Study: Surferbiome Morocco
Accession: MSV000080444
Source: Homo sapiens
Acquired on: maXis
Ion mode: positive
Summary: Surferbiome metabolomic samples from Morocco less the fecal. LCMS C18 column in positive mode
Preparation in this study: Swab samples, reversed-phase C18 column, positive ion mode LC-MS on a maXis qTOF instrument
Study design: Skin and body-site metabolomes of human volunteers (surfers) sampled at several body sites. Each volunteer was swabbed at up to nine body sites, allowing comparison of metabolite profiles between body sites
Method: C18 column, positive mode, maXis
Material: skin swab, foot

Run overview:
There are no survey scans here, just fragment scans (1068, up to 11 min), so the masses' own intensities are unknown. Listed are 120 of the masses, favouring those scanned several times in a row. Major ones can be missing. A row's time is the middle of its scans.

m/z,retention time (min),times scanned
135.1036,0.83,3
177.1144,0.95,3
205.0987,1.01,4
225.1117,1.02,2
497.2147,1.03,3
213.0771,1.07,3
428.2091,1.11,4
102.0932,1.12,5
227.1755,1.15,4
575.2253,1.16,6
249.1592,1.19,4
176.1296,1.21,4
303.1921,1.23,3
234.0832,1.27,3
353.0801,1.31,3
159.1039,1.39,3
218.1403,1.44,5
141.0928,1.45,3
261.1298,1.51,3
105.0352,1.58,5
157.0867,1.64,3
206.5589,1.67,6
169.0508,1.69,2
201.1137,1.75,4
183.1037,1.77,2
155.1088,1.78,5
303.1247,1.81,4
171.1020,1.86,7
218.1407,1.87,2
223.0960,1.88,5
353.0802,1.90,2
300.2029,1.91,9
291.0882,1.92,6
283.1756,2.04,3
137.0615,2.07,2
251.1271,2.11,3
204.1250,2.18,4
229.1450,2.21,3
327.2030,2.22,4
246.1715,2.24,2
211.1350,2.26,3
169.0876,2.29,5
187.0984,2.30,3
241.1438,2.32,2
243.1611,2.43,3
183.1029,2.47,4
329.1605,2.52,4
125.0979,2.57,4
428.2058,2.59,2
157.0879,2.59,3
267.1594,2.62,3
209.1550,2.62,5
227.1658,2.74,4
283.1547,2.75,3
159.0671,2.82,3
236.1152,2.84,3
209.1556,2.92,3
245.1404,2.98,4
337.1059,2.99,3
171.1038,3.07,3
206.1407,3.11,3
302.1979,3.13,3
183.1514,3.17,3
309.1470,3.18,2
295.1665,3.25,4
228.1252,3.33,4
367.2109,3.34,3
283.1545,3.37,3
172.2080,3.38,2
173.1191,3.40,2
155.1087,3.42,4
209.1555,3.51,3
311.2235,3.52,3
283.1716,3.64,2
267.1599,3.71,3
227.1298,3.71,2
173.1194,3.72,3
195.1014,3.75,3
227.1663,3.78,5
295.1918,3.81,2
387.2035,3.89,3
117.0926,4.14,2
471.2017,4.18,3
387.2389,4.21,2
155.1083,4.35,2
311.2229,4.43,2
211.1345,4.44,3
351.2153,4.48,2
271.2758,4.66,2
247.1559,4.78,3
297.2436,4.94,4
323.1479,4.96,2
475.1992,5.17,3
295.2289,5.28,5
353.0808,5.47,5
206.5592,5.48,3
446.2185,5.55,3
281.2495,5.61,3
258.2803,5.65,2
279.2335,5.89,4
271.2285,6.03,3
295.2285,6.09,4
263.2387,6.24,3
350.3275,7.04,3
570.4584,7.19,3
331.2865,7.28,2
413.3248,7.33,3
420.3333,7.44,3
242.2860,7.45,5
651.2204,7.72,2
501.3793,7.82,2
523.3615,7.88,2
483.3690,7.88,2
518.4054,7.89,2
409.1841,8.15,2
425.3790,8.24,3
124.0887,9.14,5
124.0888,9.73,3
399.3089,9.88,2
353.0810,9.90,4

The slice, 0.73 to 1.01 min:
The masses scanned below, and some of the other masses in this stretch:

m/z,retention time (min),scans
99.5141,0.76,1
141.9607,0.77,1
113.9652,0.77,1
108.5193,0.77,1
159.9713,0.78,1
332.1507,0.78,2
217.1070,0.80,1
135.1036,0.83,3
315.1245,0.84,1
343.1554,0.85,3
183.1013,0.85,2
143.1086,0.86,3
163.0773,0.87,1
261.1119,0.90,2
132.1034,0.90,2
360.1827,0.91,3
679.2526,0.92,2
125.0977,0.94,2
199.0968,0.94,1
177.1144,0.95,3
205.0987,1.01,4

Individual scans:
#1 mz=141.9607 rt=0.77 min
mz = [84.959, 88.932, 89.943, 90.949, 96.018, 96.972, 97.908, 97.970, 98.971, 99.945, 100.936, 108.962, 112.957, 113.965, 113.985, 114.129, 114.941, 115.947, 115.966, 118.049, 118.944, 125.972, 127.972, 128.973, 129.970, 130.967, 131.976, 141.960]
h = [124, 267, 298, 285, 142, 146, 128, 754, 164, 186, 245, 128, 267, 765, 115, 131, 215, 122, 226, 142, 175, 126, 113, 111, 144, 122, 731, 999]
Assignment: Likely inorganic or metal-containing ion. (p = 0.80)

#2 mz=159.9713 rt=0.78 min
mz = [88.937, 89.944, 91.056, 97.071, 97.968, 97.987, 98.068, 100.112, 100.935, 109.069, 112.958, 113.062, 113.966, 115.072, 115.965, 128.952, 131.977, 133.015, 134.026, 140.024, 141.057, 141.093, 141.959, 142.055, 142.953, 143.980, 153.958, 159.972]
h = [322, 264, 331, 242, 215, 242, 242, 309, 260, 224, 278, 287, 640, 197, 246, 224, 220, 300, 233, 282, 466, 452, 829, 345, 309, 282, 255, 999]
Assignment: Tentative composition C4H2NO4S+. This spectrum alone may not be enough to confirm it. Some main peaks are unassigned, so the spectrum may be mixed.

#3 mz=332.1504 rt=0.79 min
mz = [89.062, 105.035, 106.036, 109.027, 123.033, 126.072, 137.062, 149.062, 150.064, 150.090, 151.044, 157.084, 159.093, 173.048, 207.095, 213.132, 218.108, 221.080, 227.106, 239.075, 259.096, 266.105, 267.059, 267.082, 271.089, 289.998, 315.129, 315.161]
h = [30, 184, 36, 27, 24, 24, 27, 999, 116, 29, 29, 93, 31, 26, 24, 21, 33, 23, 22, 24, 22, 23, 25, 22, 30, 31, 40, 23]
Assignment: [M+NH4]+ of C18H18O5; a weak lead is Diethylene glycol dibenzoate, O=C(OCCOCCOC(=O)c1ccccc1)c1ccccc1 or something close to it. (p = 0.53).
Ranked candidates for C18H18O5 [M+NH4]+: Diethylene glycol dibenzoate, O=C(OCCOCCOC(=O)c1ccccc1)c1ccccc1, p=26%; not listed, p=74%
Peaks: 149.062 C9H9O2+; 105.035 C7H5O+

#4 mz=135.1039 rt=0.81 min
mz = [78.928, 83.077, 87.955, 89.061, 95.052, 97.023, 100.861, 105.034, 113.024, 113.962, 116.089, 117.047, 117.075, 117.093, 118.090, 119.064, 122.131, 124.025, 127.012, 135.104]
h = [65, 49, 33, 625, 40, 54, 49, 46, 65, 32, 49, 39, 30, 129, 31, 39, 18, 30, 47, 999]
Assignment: [M+H]+ of C6H14O3; best candidate, uncertain: 2-(2-Ethoxyethoxy)ethanol, CCOCCOCCO. This scan alone may not settle the call. (p = 0.58).
Ranked candidates for C6H14O3 [M+H]+: 2-(2-Ethoxyethoxy)ethanol, CCOCCOCCO, p=58%; not listed, p=42%
Peaks: 135.104 C6H15O3+ (precursor); 117.093 C6H13O2+ loss of H2O; 89.061 C4H9O2+ loss of C2H6O

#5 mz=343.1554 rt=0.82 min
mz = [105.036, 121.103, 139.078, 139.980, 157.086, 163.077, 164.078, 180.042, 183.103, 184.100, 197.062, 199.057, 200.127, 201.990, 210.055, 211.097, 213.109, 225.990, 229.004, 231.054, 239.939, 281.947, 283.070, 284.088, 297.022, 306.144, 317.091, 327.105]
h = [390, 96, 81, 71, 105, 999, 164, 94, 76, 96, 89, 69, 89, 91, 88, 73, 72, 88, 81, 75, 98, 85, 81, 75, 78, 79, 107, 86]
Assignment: [M+H]+ of C20H22O5; probably Di(propylene glycol) dibenzoate, CC(COCC(C)OC(=O)c1ccccc1)OC(=O)c1ccccc1 or a near isomer. (p = 0.74).
Ranked candidates for C20H22O5 [M+H]+: Di(propylene glycol) dibenzoate, CC(COCC(C)OC(=O)c1ccccc1)OC(=O)c1ccccc1, p=43%; 2-(2-benzoyloxypropoxy)propyl benzoate, CC(COC(=O)c1ccccc1)OCC(C)OC(=O)c1ccccc1, p=6%; 3-(3-benzoyloxypropoxy)propyl benzoate, O=C(OCCCOCCCOC(=O)c1ccccc1)c1ccccc1, p=5%; 3-(2-benzoyloxypropoxy)propyl benzoate, CC(COCCCOC(=O)c1ccccc1)OC(=O)c1ccccc1, p=3%; not listed, p=43%
Peaks: 211.097 C11H15O4+; 197.062 C13H9O2+; 183.103 C10H15O3+; 163.077 C10H11O2+; 157.086 C8H13O3+; 139.078 C8H11O2+; 121.103 C9H13+; 105.036 C7H5O+

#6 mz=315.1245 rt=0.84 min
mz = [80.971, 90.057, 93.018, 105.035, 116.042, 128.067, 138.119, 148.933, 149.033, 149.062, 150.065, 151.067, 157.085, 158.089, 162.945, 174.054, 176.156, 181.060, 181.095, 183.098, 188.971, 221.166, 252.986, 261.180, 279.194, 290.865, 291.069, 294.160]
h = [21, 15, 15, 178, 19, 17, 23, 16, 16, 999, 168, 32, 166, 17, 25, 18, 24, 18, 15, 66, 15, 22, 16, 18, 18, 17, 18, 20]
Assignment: Likely Diethylene glycol dibenzoate, O=C(OCCOCCOC(=O)c1ccccc1)c1ccccc1 (C18H18O5, [M+H]+). This scan alone may not settle the call. (p = 0.80).
Ranked candidates for C18H18O5 [M+H]+: Diethylene glycol dibenzoate, O=C(OCCOCCOC(=O)c1ccccc1)c1ccccc1, p=80%; not listed, p=20%
Peaks: 149.062 C9H9O2+ (*CCOC(=O)c1ccccc1); 105.035 C7H5O+ benzoyl

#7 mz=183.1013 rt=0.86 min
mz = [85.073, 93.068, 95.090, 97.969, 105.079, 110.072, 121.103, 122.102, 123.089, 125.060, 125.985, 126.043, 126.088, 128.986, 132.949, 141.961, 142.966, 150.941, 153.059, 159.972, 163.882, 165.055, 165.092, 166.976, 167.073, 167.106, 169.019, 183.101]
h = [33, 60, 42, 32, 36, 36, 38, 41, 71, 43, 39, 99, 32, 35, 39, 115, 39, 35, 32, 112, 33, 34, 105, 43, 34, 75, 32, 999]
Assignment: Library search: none. No confident formula. Precursor loses H2O to 165.092. Small ions: 121.103 C9H13+.

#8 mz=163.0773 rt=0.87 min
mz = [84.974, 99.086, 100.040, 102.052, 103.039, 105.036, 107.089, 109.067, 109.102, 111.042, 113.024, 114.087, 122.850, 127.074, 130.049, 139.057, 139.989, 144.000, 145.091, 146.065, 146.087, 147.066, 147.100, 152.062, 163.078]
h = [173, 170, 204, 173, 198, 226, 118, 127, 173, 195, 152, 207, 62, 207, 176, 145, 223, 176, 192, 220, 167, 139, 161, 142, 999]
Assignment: Tentative composition C10H11O2+. This scan alone may not settle the call. Some main peaks are unassigned, so the spectrum may be mixed.

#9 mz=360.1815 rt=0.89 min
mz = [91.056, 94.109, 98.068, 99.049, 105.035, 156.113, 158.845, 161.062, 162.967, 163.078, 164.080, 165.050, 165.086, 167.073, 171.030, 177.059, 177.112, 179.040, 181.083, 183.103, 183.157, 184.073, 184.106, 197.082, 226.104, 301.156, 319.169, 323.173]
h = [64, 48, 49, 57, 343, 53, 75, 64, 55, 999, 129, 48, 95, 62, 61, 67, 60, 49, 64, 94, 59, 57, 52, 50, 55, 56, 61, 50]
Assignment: Tentative composition C20H26NO5+. (p = 0.81).
Peaks: 197.082 C10H13O4+; 183.103 C10H15O3+; 171.030 C7H7O5+; 167.073 C9H11O3+; 163.078 C10H11O2+; 161.062 C10H9O2+; 105.035 C7H5O+; 91.056 C7H7+

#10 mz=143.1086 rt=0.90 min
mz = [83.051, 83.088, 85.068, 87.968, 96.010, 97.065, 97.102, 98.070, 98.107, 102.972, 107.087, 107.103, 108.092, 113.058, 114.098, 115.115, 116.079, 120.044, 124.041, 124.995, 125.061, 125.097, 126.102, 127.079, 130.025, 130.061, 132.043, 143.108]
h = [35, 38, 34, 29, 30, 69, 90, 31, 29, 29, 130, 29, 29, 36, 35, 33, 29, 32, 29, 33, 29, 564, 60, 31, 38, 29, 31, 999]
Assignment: Composition C8H15O2+; not identified further. This scan alone may not settle the call. (p = 0.94).
Ranked candidates for C8H14O2 [M+H]+: CCCC1CCCC(=O)O1, p=7%; 4,6-dimethyloxepan-2-one, CC1COC(=O)CC(C)C1, p=5%; 4,7-dimethyloxepan-2-one, CC1CCC(C)OC(=O)C1, p=3%; not listed, p=85%
Peaks: 143.108 C8H15O2+ (precursor); 125.097 C8H13O+ loss of H2O; 107.087 C8H11+ loss of 2 H2O; 97.102 C7H13+ loss of CH2O2; 97.065 C6H9O+ loss of C2H6O; 83.051 C5H7O+ loss of C3H8O

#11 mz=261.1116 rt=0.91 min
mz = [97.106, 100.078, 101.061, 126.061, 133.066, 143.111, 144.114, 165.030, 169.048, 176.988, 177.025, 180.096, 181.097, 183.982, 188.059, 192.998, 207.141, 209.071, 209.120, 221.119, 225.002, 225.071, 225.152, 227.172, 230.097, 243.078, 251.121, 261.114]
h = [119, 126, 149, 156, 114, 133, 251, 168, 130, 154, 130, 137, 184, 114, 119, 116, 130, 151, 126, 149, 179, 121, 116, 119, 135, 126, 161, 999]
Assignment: Tentative composition C13H18NaO4+. Another ion of the same compound would help confirm this.

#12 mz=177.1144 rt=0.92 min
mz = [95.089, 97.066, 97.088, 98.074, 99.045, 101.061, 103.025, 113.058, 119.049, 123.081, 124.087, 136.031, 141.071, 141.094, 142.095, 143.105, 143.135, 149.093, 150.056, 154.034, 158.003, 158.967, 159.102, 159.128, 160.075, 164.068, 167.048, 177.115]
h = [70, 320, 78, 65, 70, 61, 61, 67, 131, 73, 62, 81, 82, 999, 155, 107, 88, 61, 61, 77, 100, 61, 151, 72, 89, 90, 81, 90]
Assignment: Tentative composition C8H17O4+. (p = 0.59).
Peaks: 177.115 C8H17O4+ (precursor); 159.102 C8H15O3+ loss of H2O; 141.094 C8H13O2+ loss of 2 H2O; 123.081 C8H11O+ loss of 3 H2O; 101.061 C5H9O2+ loss of C3H8O2; 99.045 C5H7O2+; 97.066 C6H9O+

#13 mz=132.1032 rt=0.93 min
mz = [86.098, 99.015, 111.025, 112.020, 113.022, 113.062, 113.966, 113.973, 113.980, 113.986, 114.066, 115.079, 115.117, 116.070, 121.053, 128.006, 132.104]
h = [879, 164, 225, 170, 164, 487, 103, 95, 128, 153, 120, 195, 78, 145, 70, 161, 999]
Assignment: Likely formula C6H13NO2 ([M+H]+, ion C6H14NO2+).

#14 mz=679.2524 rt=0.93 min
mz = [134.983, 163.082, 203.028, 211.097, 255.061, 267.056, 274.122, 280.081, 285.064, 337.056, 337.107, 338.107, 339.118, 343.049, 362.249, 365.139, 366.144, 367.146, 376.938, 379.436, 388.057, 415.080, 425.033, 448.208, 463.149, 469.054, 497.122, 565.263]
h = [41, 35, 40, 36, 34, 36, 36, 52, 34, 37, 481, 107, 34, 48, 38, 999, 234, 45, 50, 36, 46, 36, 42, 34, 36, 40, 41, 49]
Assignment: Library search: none. No confident formula.

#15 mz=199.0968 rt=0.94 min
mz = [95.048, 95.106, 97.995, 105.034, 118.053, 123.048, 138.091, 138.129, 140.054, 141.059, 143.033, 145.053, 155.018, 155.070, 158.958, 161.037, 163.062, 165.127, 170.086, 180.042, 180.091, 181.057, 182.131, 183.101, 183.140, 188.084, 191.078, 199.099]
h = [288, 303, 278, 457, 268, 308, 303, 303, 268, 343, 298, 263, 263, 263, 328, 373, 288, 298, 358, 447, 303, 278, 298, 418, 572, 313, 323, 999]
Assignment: Composition C10H15O4+; not identified further. This scan alone may not settle the call. Some main peaks are unassigned, so the spectrum may be mixed.

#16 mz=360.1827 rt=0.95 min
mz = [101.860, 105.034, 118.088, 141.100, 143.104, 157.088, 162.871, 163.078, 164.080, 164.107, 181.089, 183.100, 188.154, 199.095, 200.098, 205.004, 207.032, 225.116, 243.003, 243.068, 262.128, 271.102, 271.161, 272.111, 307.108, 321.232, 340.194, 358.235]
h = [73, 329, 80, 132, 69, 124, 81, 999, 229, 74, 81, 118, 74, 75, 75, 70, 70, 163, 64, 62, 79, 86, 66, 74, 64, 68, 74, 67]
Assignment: Tentative composition C20H26NO5+. (p = 0.57).
Peaks: 272.111 C19H14NO+; 243.068 C14H11O4+; 225.116 C12H17O4+; 207.032 C10H7O5+; 181.089 C10H13O3+; 164.107 C10H14NO+; 163.078 C10H11O2+; 157.088 C8H13O3+; 118.088 C5H12NO2+; 105.034 C7H5O+

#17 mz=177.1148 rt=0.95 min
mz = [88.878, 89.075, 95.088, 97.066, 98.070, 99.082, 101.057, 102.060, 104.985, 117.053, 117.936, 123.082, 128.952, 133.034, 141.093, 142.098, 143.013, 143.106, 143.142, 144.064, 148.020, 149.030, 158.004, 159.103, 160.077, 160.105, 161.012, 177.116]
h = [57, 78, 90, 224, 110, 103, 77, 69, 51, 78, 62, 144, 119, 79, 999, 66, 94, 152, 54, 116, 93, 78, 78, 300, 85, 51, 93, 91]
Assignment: Tentative composition C8H17O4+. (p = 0.54).
Peaks: 159.103 C8H15O3+ loss of H2O; 141.093 C8H13O2+ loss of 2 H2O; 123.082 C8H11O+ loss of 3 H2O; 99.082 C6H11O+ loss of C2H6O3; 97.066 C6H9O+

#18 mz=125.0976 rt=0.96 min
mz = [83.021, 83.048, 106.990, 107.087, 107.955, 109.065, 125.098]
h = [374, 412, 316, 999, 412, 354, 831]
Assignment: Composition C8H13O+; not identified further. This scan alone may not settle the call.

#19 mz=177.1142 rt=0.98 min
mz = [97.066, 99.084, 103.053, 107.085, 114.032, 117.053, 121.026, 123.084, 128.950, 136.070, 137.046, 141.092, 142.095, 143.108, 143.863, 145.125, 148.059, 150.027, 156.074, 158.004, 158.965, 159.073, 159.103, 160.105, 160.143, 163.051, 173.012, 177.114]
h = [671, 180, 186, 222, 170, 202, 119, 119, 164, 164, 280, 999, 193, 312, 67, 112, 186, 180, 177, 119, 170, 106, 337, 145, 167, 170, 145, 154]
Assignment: Tentative composition C8H17O4+.

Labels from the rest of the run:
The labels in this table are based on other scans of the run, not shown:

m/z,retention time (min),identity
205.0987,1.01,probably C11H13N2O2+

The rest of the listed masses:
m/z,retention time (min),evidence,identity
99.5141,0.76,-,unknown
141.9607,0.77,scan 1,probably an inorganic or metal-containing ion
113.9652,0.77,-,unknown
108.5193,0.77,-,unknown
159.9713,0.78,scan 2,tentatively C4H2NO4S+ (the spectrum may be mixed)
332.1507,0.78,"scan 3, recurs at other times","tentatively Diethylene glycol dibenzoate or an isomer, C18H18O5 [M+NH4]+, usually a lab contaminant (perhaps background, or a peak's tail)"
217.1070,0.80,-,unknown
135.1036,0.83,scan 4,"tentatively 2-(2-Ethoxyethoxy)ethanol, C6H14O3 [M+H]+, usually a lab contaminant"
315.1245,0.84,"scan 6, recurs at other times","likely Diethylene glycol dibenzoate, C18H18O5 [M+H]+, usually a lab contaminant (perhaps background, or a peak's tail)"
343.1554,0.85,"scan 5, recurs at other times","likely Di(propylene glycol) dibenzoate or an isomer, C20H22O5 [M+H]+, usually a lab contaminant (perhaps background, or a peak's tail)"
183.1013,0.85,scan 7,unknown
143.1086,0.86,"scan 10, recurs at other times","probably C8H15O2+ (perhaps background, or a peak's tail)"
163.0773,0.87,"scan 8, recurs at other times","tentatively C10H11O2+ (the spectrum may be mixed) (perhaps background, or a peak's tail)"
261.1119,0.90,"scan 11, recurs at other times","tentatively C13H18NaO4+ (perhaps background, or a peak's tail)"
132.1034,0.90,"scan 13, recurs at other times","probably C6H13NO2 [M+H]+ (perhaps background, or a peak's tail)"
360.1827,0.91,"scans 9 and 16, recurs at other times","tentatively C20H26NO5+ (perhaps background, or a peak's tail)"
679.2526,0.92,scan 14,unknown
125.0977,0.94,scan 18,probably C8H13O+
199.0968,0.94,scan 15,probably C10H15O4+ (the spectrum may be mixed)
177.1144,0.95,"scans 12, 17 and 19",tentatively C8H17O4+